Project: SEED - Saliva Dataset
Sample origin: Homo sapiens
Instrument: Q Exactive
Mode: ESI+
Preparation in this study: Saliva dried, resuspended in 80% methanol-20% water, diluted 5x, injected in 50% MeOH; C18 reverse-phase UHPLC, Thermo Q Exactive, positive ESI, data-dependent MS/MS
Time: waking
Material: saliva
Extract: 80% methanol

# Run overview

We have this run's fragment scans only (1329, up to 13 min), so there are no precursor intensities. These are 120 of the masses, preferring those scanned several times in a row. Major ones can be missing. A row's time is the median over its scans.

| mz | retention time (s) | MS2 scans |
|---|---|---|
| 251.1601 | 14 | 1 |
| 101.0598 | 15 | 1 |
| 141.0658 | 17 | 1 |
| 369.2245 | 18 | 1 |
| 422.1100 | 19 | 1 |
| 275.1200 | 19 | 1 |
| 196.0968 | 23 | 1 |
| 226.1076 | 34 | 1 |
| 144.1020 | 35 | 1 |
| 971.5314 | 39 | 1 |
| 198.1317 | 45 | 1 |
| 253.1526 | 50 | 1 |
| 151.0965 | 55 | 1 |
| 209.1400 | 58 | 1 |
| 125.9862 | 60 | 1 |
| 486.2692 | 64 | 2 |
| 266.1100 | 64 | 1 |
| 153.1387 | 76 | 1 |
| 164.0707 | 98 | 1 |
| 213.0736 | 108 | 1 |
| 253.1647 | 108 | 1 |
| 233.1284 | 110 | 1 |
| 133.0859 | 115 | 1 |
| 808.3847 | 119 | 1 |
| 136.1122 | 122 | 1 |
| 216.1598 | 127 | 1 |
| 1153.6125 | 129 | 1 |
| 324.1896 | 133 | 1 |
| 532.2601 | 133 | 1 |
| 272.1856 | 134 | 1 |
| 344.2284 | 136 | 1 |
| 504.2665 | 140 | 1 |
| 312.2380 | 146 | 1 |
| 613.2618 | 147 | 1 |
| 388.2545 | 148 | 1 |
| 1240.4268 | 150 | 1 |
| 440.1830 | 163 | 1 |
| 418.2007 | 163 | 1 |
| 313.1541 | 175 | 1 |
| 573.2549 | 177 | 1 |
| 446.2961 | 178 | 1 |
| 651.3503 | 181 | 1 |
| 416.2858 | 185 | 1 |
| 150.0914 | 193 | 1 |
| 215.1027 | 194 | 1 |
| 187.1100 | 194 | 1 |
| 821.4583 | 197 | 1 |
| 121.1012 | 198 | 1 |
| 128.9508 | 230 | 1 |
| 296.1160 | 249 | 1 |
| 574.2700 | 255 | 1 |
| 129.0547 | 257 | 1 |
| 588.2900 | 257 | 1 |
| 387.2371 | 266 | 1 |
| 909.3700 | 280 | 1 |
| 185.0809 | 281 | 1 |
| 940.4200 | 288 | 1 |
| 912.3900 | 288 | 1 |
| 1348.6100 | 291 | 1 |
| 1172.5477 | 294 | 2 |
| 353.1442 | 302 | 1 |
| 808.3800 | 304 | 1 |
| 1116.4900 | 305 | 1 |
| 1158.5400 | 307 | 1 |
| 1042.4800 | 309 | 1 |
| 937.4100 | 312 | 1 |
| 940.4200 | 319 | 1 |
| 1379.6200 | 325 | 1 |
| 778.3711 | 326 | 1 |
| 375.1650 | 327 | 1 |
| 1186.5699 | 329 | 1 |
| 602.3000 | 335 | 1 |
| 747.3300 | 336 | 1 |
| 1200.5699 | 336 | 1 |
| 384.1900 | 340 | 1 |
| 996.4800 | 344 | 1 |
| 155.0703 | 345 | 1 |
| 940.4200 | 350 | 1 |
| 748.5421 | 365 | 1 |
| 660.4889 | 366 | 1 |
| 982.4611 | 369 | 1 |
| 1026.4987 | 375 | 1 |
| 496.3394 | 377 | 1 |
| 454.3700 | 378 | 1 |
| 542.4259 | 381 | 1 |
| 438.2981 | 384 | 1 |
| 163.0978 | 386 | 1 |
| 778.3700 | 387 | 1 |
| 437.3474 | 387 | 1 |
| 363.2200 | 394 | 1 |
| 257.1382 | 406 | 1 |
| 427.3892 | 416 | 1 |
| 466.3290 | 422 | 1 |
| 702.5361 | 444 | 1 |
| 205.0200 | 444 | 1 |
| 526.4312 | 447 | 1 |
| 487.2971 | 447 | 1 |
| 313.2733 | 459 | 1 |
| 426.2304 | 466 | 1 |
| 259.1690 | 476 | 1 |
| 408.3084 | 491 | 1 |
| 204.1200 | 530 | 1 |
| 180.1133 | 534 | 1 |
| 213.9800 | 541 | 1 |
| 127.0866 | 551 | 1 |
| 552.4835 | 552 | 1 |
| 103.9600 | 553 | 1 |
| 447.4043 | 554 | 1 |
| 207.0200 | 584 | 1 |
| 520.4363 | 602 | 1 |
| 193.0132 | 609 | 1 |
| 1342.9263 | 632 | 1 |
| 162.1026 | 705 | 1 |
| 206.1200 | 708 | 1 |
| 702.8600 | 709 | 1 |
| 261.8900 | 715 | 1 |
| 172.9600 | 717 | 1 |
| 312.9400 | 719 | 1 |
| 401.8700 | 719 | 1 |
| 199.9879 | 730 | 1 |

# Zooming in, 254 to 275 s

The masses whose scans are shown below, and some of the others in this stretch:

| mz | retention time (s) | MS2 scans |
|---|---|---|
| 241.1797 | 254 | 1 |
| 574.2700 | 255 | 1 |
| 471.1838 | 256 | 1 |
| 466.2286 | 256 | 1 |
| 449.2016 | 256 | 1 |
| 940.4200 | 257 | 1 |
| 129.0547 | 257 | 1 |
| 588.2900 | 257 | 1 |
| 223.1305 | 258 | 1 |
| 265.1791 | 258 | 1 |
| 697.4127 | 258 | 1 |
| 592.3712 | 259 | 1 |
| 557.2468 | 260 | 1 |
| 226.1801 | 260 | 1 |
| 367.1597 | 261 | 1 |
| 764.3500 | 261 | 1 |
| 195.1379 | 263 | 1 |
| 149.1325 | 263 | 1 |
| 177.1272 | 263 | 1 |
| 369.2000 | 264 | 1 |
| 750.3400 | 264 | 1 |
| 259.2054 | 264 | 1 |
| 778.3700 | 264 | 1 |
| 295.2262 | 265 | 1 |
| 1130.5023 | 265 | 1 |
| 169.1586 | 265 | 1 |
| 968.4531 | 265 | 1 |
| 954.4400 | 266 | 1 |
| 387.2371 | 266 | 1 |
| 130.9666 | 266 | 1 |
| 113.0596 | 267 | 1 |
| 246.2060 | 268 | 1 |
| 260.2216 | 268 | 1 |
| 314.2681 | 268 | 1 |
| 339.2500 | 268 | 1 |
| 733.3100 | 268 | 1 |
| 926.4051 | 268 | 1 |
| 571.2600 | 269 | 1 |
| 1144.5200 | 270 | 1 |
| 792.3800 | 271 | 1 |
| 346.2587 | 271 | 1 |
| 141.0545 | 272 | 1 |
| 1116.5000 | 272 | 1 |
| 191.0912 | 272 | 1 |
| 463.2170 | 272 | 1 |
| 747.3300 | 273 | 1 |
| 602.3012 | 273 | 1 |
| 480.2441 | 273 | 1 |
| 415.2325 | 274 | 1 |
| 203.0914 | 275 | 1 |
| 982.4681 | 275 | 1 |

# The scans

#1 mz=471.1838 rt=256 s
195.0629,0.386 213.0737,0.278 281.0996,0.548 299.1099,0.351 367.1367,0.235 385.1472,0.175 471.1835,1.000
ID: [M+Na]+ of C20H32O11, probably CC(O)CC(=O)OC(C)CC(=O)OC(C)CC(=O)OC(C)CC(=O)OC(C)CC(=O)O. Likely class: Carboxylic acids and derivatives.
Peak formulas, by exact mass: m/z 195.0629 C8H12NaO4+ | m/z 213.0737 C8H14NaO5+ | m/z 281.0996 C12H18NaO6+ | m/z 299.1099 C12H20NaO7+ | m/z 367.1367 C16H24NaO8+ | m/z 385.1472 C16H26NaO9+ loss of C4H6O2 | m/z 471.1835 C20H32NaO11+ (precursor)
Candidates for C20H32O11 [M+Na]+, with the chance of each: 78% CC(O)CC(=O)OC(C)CC(=O)OC(C)CC(=O)OC(C)CC(=O)OC(C)CC(=O)O | 22% none of these

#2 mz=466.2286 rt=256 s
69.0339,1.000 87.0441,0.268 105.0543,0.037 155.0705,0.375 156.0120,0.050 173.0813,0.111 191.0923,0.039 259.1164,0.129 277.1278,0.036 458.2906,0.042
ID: Elutes with scan 1, and together they fit one molecule, C20H32O11, as [M+Na]+ there and [M+NH4]+ here. [M+NH4]+ of C20H32O11; best candidate, uncertain: CC(O)CC(=O)OC(C)CC(=O)OC(C)CC(=O)OC(C)CC(=O)OC(C)CC(=O)O.
Peak formulas, by exact mass: m/z 69.0339 C4H5O+ | m/z 87.0441 C4H7O2+ | m/z 155.0705 C8H11O3+ | m/z 173.0813 C8H13O4+
Candidates for C20H32O11 [M+NH4]+, with the chance of each: 68% CC(O)CC(=O)OC(C)CC(=O)OC(C)CC(=O)OC(C)CC(=O)OC(C)CC(=O)O | 32% none of these

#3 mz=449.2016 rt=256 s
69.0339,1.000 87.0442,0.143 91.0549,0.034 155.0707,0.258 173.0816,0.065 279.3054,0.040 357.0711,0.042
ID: Comes out with scan 1, and together they fit one molecule, C20H32O11, as [M+Na]+ there and [M+H]+ here. [M+H]+ of C20H32O11, probably CC(O)CC(=O)OC(C)CC(=O)OC(C)CC(=O)OC(C)CC(=O)OC(C)CC(=O)O.
Peak formulas, by exact mass: m/z 69.0339 C4H5O+ | m/z 87.0442 C4H7O2+ | m/z 155.0707 C8H11O3+ | m/z 173.0816 C8H13O4+
Candidates for C20H32O11 [M+H]+, with the chance of each: 77% CC(O)CC(=O)OC(C)CC(=O)OC(C)CC(=O)OC(C)CC(=O)OC(C)CC(=O)O | 23% none of these

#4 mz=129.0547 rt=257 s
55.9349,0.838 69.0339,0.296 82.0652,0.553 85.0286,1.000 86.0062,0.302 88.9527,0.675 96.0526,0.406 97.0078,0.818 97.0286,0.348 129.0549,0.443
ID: Precursor loses CH4O to 97.0286, C2H4O2 to 69.0339. Small ions: 97.0286 C5H5O2+, 85.0286 C4H5O2+, 69.0339 C4H5O+.

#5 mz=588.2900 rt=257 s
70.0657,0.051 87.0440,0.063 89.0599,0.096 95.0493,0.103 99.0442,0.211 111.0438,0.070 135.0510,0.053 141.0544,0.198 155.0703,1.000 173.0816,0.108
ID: Small ions: 155.0703 C8H11O3+, 141.0544 C7H9O3+, 111.0438 C6H7O2+, 99.0442 C5H7O2+, 95.0493 C6H7O+, 89.0599 C4H9O2+, 87.0440 C4H7O2+, 70.0657 C4H8N+.

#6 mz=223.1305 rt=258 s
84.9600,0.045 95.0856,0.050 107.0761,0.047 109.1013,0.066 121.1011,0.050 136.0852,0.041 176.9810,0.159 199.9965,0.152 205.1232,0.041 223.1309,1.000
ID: Likely inorganic or metal-containing ion. A better scan would help confirm this.

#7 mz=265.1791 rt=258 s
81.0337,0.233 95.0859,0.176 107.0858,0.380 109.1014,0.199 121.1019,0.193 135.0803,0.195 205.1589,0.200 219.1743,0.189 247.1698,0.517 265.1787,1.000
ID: Ion formula C16H25O3+; adduct and structure open.
Peak formulas, by exact mass: m/z 81.0337 C5H5O+ | m/z 95.0859 C7H11+ | m/z 107.0858 C8H11+ | m/z 109.1014 C8H13+ | m/z 121.1019 C9H13+ | m/z 135.0803 C9H11O+ | m/z 205.1589 C14H21O+ loss of C2H4O2 | m/z 219.1743 C15H23O+ loss of CH2O2 | m/z 247.1698 C16H23O2+ loss of H2O | m/z 265.1787 C16H25O3+ (precursor)

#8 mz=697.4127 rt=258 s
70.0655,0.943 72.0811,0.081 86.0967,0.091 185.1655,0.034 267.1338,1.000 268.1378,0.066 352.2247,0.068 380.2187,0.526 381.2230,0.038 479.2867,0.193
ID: Small ions: 86.0967 C5H12N+, 72.0811 C4H10N+, 70.0655 C4H8N+. Commonly read as 70.0655 (proline immonium), though other structures fit.

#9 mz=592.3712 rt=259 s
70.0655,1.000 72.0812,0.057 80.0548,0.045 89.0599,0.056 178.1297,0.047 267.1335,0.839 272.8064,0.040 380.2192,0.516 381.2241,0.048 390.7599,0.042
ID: Small ions: 89.0599 C4H9O2+, 72.0812 C4H10N+, 70.0655 C4H8N+. Commonly read as 70.0655 (proline immonium), though other structures fit.

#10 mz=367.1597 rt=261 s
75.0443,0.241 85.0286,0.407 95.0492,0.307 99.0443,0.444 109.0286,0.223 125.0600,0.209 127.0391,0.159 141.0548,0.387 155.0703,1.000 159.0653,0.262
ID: Tentative composition C15H27O10+.
Peak formulas, by exact mass: m/z 75.0443 C3H7O2+ | m/z 85.0286 C4H5O2+ | m/z 95.0492 C6H7O+ | m/z 99.0443 C5H7O2+ | m/z 109.0286 C6H5O2+ | m/z 125.0600 C7H9O2+ | m/z 127.0391 C6H7O3+ | m/z 141.0548 C7H9O3+ | m/z 155.0703 C8H11O3+ | m/z 159.0653 C7H11O4+

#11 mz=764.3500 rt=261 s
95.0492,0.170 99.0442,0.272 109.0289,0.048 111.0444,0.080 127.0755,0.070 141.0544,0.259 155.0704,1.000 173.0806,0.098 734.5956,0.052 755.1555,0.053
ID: Small ions: 155.0704 C8H11O3+, 141.0544 C7H9O3+, 127.0755 C7H11O2+, 111.0444 C6H7O2+, 99.0442 C5H7O2+, 95.0492 C6H7O+.

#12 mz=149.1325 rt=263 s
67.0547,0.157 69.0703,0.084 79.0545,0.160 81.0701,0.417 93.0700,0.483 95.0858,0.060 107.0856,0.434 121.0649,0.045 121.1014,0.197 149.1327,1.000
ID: Ion formula C11H17+; adduct and structure open.
Peak formulas, by exact mass: m/z 67.0547 C5H7+ loss of C6H10 | m/z 69.0703 C5H9+ loss of C6H8 | m/z 79.0545 C6H7+ loss of C5H10 | m/z 81.0701 C6H9+ loss of C5H8 | m/z 93.0700 C7H9+ loss of C4H8 | m/z 95.0858 C7H11+ loss of C4H6 | m/z 107.0856 C8H11+ loss of C3H6 | m/z 121.1014 C9H13+ loss of C2H4 | m/z 149.1327 C11H17+ (precursor)

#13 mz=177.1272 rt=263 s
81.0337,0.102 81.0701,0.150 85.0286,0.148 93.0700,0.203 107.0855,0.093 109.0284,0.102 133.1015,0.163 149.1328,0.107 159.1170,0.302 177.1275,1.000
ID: Ion formula C12H17O+; adduct and structure open.
Peak formulas, by exact mass: m/z 81.0337 C5H5O+ loss of C7H12 | m/z 81.0701 C6H9+ loss of C6H8O | m/z 93.0700 C7H9+ loss of C5H8O | m/z 107.0855 C8H11+ loss of C4H6O | m/z 133.1015 C10H13+ loss of C2H4O | m/z 149.1328 C11H17+ loss of CO | m/z 159.1170 C12H15+ loss of H2O | m/z 177.1275 C12H17O+ (precursor)

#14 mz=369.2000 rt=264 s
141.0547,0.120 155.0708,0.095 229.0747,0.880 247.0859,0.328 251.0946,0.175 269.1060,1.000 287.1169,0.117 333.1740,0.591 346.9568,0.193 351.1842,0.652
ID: Small ions: 155.0708 C8H11O3+, 141.0547 C7H9O3+.

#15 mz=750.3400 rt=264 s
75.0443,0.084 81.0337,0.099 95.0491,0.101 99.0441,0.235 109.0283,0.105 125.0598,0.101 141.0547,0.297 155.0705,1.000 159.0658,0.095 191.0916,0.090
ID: Small ions: 155.0705 C8H11O3+, 141.0547 C7H9O3+, 125.0598 C7H9O2+, 109.0283 C6H5O2+, 99.0441 C5H7O2+, 95.0491 C6H7O+, 81.0337 C5H5O+, 75.0443 C3H7O2+.

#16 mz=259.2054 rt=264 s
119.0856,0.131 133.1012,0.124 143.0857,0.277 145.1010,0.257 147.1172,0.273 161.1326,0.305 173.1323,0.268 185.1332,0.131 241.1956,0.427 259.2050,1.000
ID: Ion formula C18H27O+; adduct and structure open. Likely class: Fatty Acyls.
Peak formulas, by exact mass: m/z 119.0856 C9H11+ | m/z 133.1012 C10H13+ | m/z 143.0857 C11H11+ | m/z 145.1010 C11H13+ | m/z 147.1172 C11H15+ | m/z 161.1326 C12H17+ loss of C6H10O | m/z 173.1323 C13H17+ loss of C5H10O | m/z 185.1332 C14H17+ loss of C4H10O | m/z 241.1956 C18H25+ loss of H2O | m/z 259.2050 C18H27O+ (precursor)

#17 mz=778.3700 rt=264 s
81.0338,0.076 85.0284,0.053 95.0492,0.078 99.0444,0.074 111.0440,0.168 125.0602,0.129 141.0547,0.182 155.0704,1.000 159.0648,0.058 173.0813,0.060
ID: Tentative composition C32H60NO20+.
Peak formulas, by exact mass: m/z 81.0338 C5H5O+ | m/z 85.0284 C4H5O2+ | m/z 95.0492 C6H7O+ | m/z 99.0444 C5H7O2+ | m/z 111.0440 C6H7O2+ | m/z 125.0602 C7H9O2+ | m/z 141.0547 C7H9O3+ | m/z 155.0704 C8H11O3+ | m/z 159.0648 C7H11O4+ | m/z 173.0813 C8H13O4+

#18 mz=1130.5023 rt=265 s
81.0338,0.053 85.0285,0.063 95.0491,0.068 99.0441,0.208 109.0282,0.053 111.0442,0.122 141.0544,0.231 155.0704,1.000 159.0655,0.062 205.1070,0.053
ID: Tentative composition C46H84NO30+. This ion alone may not settle the call.
Peak formulas, by exact mass: m/z 81.0338 C5H5O+ | m/z 85.0285 C4H5O2+ | m/z 95.0491 C6H7O+ | m/z 99.0441 C5H7O2+ | m/z 109.0282 C6H5O2+ | m/z 111.0442 C6H7O2+ | m/z 141.0544 C7H9O3+ | m/z 155.0704 C8H11O3+ | m/z 159.0655 C7H11O4+ | m/z 205.1070 C9H17O5+

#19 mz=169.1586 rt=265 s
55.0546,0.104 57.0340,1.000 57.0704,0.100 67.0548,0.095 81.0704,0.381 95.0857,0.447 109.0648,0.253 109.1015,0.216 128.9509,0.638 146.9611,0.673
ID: C11H21O+; most likely C11H20O as [M+H]+. No structure assigned.
Peak formulas, by exact mass: m/z 55.0546 C4H7+ | m/z 57.0340 C3H5O+ | m/z 57.0704 C4H9+ | m/z 67.0548 C5H7+ | m/z 81.0704 C6H9+ loss of C5H12O | m/z 95.0857 C7H11+ loss of C4H10O | m/z 109.1015 C8H13+ loss of C3H8O

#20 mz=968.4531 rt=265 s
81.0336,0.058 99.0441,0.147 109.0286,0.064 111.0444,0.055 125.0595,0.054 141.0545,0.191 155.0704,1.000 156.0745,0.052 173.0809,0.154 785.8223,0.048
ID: Small ions: 155.0704 C8H11O3+, 141.0545 C7H9O3+, 125.0595 C7H9O2+, 111.0444 C6H7O2+, 109.0286 C6H5O2+, 99.0441 C5H7O2+, 81.0336 C5H5O+.

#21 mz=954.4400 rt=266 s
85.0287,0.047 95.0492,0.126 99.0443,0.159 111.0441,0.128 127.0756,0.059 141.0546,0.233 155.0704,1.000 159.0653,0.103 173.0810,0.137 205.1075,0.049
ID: Small ions: 173.0810 C8H13O4+, 159.0653 C7H11O4+, 155.0704 C8H11O3+, 141.0546 C7H9O3+, 127.0756 C7H11O2+, 111.0441 C6H7O2+, 99.0443 C5H7O2+, 95.0492 C6H7O+.

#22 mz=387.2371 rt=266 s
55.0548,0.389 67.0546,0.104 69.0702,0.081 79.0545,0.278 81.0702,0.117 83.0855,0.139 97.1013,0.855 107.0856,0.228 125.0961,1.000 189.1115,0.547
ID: Ion formula C20H35O7+; adduct and structure open.
Peak formulas, by exact mass: m/z 55.0548 C4H7+ | m/z 67.0546 C5H7+ | m/z 69.0702 C5H9+ | m/z 79.0545 C6H7+ | m/z 81.0702 C6H9+ | m/z 83.0855 C6H11+ | m/z 97.1013 C7H13+ | m/z 107.0856 C8H11+ | m/z 125.0961 C8H13O+ | m/z 189.1115 C9H17O4+

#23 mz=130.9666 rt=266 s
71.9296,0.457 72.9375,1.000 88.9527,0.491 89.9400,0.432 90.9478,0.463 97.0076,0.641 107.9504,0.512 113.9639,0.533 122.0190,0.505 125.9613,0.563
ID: Reads as iron adduct ion (FeC2H5NO2+).

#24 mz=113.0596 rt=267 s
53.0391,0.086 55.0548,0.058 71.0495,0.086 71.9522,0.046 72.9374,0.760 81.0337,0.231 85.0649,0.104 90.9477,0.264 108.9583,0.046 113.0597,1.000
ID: C6H9O2+; most likely C6H8O2 as [M+H]+. No structure assigned.

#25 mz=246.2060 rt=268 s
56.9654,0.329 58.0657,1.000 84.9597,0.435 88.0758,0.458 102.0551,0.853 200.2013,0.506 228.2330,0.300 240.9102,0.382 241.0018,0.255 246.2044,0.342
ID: C13H28NO3+; most likely C13H27NO3 as [M+H]+. No structure assigned. Likely class: Carboxylic acids and derivatives.
Peak formulas, by exact mass: m/z 58.0657 C3H8N+ | m/z 88.0758 C4H10NO+ | m/z 102.0551 C4H8NO2+ | m/z 200.2013 C12H26NO+ loss of CH2O2 | m/z 246.2044 C13H28NO3+ (precursor)

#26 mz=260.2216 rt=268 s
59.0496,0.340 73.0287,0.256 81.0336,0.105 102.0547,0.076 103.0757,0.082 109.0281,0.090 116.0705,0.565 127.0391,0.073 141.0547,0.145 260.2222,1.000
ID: Tentatively CCCCCCCCCCNC(C(=O)O)C(C)O or a related isomer (C14H29NO3, [M+H]+). A better scan would help confirm this.
Peak formulas, by exact mass: m/z 59.0496 C3H7O+ | m/z 73.0287 C3H5O2+ | m/z 81.0336 C5H5O+ | m/z 102.0547 C4H8NO2+ | m/z 103.0757 C5H11O2+ | m/z 116.0705 C5H10NO2+ | m/z 260.2222 C14H30NO3+ (precursor)

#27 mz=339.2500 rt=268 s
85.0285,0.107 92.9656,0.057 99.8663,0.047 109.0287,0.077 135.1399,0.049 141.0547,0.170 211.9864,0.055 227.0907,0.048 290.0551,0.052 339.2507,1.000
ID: Tentative composition C18H36NaO4+. A better scan would help confirm this.

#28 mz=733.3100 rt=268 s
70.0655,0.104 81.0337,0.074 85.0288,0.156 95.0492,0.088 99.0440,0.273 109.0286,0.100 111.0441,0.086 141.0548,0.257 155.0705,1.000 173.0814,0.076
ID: Small ions: 155.0705 C8H11O3+, 141.0548 C7H9O3+, 111.0441 C6H7O2+, 109.0286 C6H5O2+, 99.0440 C5H7O2+, 95.0492 C6H7O+, 85.0288 C4H5O2+, 81.0337 C5H5O+, 70.0655 C4H8N+.

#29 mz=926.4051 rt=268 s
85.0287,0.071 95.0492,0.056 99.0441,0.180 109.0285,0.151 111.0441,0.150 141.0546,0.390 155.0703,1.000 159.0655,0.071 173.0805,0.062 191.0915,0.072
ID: Small ions: 159.0655 C7H11O4+, 155.0703 C8H11O3+, 141.0546 C7H9O3+, 111.0441 C6H7O2+, 109.0285 C6H5O2+, 99.0441 C5H7O2+, 95.0492 C6H7O+, 85.0287 C4H5O2+.

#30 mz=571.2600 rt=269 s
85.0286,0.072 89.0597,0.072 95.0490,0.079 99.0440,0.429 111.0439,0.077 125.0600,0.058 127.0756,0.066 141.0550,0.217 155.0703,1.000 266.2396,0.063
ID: C24H43O15+; most likely C24H42O15 as [M+H]+. No structure assigned.
Peak formulas, by exact mass: m/z 85.0286 C4H5O2+ | m/z 89.0597 C4H9O2+ | m/z 95.0490 C6H7O+ | m/z 99.0440 C5H7O2+ | m/z 111.0439 C6H7O2+ | m/z 125.0600 C7H9O2+ | m/z 127.0756 C7H11O2+ | m/z 141.0550 C7H9O3+ | m/z 155.0703 C8H11O3+
Candidates for C24H44O16 [M+H-H2O]+, with the chance of each: 14% COCC1OC(OC2C(COC)OC(OC3C(COC)OC(O)C(OC)C3O)C(OC)C2O)C(OC)C(O)C1O | 6% COCC1OC(OC2C(COC)OC(OC3C(COC)OC(O)C(O)C3OC)C(O)C2OC)C(O)C(OC)C1O | 4% COC1C(O)OC(CO)C(OC2OC(CO)C(OC3OC(CO)C(O)C(OC)C3OC)C(OC)C2OC)C1OC | 76% none of these

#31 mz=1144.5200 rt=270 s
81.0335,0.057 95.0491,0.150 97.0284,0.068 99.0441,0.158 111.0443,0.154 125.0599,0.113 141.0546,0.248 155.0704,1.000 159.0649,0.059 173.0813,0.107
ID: Small ions: 173.0813 C8H13O4+, 155.0704 C8H11O3+, 141.0546 C7H9O3+, 125.0599 C7H9O2+, 111.0443 C6H7O2+, 99.0441 C5H7O2+, 97.0284 C5H5O2+, 95.0491 C6H7O+, 81.0335 C5H5O+.

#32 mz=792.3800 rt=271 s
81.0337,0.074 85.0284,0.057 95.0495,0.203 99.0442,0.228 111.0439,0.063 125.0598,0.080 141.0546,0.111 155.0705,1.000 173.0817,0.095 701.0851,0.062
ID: Small ions: 155.0705 C8H11O3+, 141.0546 C7H9O3+, 125.0598 C7H9O2+, 111.0439 C6H7O2+, 99.0442 C5H7O2+, 95.0495 C6H7O+, 85.0284 C4H5O2+, 81.0337 C5H5O+.

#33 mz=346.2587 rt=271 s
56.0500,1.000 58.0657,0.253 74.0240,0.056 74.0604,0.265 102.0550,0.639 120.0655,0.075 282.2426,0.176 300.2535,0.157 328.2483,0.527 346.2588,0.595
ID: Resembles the [M+H]+ spectrum of 3-hydroxytetradecanoyl L-2-aminoadipic acid (CCCCCCCCCCCC(O)CC(=O)NC(CCCC(=O)O)C(=O)O, m/z 388.2694); the precursor differs by -C2H2O. That gives C18H35NO5 ([M+H]+). The scaffold is a hypothesis.
Peak formulas, by exact mass: m/z 56.0500 C3H6N+ | m/z 74.0604 C3H8NO+ | m/z 102.0550 C4H8NO2+ | m/z 120.0655 C4H10NO3+ | m/z 282.2426 C17H32NO2+ loss of CH2O2 + H2O | m/z 300.2535 C17H34NO3+ loss of CH2O2 | m/z 328.2483 C18H34NO4+ loss of H2O | m/z 346.2588 C18H36NO5+ (precursor)

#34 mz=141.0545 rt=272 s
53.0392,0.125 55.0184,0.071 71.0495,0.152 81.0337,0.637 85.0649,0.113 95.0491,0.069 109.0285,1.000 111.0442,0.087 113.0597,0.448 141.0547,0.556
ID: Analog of Phloroglucinol (Oc1cc(O)cc(O)c1); mass difference +14.0157, +CH2. Ion C7H9O3+, neutral C7H8O3. Treat the relationship as a lead only.
Peak formulas, by exact mass: m/z 53.0392 C4H5+ loss of C3H4O3 | m/z 71.0495 C4H7O+ loss of C3H2O2 | m/z 81.0337 C5H5O+ loss of C2H4O2 | m/z 85.0649 C5H9O+ loss of C2O2 | m/z 95.0491 C6H7O+ loss of CH2O2 | m/z 109.0285 C6H5O2+ loss of CH4O | m/z 113.0597 C6H9O2+ loss of CO | m/z 141.0547 C7H9O3+ (precursor)

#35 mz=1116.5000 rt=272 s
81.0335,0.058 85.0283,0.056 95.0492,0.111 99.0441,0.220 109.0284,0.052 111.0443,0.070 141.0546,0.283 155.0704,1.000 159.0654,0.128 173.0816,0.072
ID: Small ions: 159.0654 C7H11O4+, 155.0704 C8H11O3+, 141.0546 C7H9O3+, 111.0443 C6H7O2+, 109.0284 C6H5O2+, 99.0441 C5H7O2+, 95.0492 C6H7O+, 85.0283 C4H5O2+, 81.0335 C5H5O+.

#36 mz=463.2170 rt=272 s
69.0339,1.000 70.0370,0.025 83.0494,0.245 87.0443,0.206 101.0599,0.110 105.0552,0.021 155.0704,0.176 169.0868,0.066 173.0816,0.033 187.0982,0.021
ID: Tentative composition C21H35O11+.
Peak formulas, by exact mass: m/z 69.0339 C4H5O+ | m/z 83.0494 C5H7O+ | m/z 87.0443 C4H7O2+ | m/z 101.0599 C5H9O2+ | m/z 155.0704 C8H11O3+ | m/z 169.0868 C9H13O3+

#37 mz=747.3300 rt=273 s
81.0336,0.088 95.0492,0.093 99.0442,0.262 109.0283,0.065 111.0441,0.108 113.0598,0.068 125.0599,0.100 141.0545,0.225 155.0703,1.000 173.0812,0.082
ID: Small ions: 173.0812 C8H13O4+, 155.0703 C8H11O3+, 141.0545 C7H9O3+, 125.0599 C7H9O2+, 113.0598 C6H9O2+, 111.0441 C6H7O2+, 109.0283 C6H5O2+, 99.0442 C5H7O2+, 95.0492 C6H7O+, 81.0336 C5H5O+.

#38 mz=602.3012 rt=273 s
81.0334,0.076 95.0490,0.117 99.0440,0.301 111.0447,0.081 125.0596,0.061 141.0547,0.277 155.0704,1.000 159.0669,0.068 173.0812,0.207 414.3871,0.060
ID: C25H48NO15+; most likely C25H44O15 as [M+NH4]+. No structure assigned.
Peak formulas, by exact mass: m/z 81.0334 C5H5O+ | m/z 95.0490 C6H7O+ | m/z 99.0440 C5H7O2+ | m/z 111.0447 C6H7O2+ | m/z 125.0596 C7H9O2+ | m/z 141.0547 C7H9O3+ | m/z 155.0704 C8H11O3+ | m/z 173.0812 C8H13O4+

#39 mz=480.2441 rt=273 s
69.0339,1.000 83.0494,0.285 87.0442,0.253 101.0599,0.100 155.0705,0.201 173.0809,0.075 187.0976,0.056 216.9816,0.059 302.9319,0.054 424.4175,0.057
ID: C21H38NO11+; most likely C21H34O11 as [M+NH4]+. No structure assigned.
Peak formulas, by exact mass: m/z 69.0339 C4H5O+ | m/z 83.0494 C5H7O+ | m/z 87.0442 C4H7O2+ | m/z 101.0599 C5H9O2+ | m/z 155.0705 C8H11O3+ | m/z 173.0809 C8H13O4+ | m/z 187.0976 C9H15O4+

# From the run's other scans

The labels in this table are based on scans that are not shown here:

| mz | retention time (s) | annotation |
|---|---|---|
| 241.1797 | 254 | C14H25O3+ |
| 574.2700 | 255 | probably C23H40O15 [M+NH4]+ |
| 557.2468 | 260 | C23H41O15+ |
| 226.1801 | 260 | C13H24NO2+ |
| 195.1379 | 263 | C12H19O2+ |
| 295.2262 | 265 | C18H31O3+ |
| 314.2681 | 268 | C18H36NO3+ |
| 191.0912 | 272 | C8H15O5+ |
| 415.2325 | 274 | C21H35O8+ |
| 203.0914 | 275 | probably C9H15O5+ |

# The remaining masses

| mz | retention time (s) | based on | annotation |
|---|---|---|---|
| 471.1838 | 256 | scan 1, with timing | probably [M+Na]+ of the molecule that gives 449.2016 (C20H32O11) |
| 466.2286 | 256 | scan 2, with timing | probably [M+NH4]+ of the molecule that gives 449.2016 (C20H32O11) |
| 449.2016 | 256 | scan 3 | likely CC(O)CC(=O)OC(C)CC(=O)OC(C)CC(=O)OC(C)CC(=O)OC(C)CC(=O)O, C20H32O11 [M+H]+ |
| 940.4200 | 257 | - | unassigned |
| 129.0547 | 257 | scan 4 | unassigned |
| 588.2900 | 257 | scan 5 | unassigned |
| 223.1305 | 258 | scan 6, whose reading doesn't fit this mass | unassigned |
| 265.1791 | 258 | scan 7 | C16H25O3+ |
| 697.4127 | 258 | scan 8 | unassigned |
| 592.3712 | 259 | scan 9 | unassigned |
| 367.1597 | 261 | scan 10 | tentatively C15H27O10+ |
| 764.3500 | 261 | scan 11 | unassigned |
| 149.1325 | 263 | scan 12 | C11H17+ |
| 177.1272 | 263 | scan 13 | C12H17O+ |
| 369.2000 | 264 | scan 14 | unassigned |
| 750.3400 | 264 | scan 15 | unassigned |
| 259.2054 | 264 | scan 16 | C18H27O+ |
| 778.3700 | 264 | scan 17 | tentatively C32H60NO20+ |
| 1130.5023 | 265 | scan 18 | tentatively C46H84NO30+ |
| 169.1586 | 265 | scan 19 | probably C11H20O [M+H]+ |
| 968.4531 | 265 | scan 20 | unassigned |
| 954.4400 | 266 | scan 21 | unassigned |
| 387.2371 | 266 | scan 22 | C20H35O7+ |
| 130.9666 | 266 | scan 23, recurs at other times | probably an iron adduct ion (perhaps background, or a peak's tail) |
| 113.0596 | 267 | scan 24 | probably C6H8O2 [M+H]+ |
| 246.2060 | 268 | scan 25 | probably C13H27NO3 [M+H]+ |
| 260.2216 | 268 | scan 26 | tentatively CCCCCCCCCCNC(C(=O)O)C(C)O or an isomer, C14H29NO3 [M+H]+ |
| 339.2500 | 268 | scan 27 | tentatively C18H36NaO4+ |
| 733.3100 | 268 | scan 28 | unassigned |
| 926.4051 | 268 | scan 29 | unassigned |
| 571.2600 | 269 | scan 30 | probably C24H42O15 [M+H]+ |
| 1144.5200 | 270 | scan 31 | unassigned |
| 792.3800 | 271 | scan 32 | unassigned |
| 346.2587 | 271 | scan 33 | probably C18H35NO5 [M+H]+ |
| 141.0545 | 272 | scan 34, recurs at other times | C7H9O3+ (perhaps background, or a peak's tail) |
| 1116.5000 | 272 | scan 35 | unassigned |
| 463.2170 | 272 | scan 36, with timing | probably [M+H]+ of the molecule that gives 480.2441 (C21H34O11) |
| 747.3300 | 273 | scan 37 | unassigned |
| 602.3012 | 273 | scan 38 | probably C25H44O15 [M+NH4]+ |
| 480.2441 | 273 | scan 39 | probably C21H34O11 [M+NH4]+ |
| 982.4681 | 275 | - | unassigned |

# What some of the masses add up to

- At 256 s, 3 masses probably come from one molecule, likely CC(O)CC(=O)OC(C)CC(=O)OC(C)CC(=O)OC(C)CC(=O)OC(C)CC(=O)O (C20H32O11): 449.2016 [M+H]+, 471.1838 [M+Na]+ and 466.2286 [M+NH4]+.
- At 273 s, 2 masses probably come from one molecule, C21H34O11: 480.2441 [M+NH4]+ and 463.2170 [M+H]+.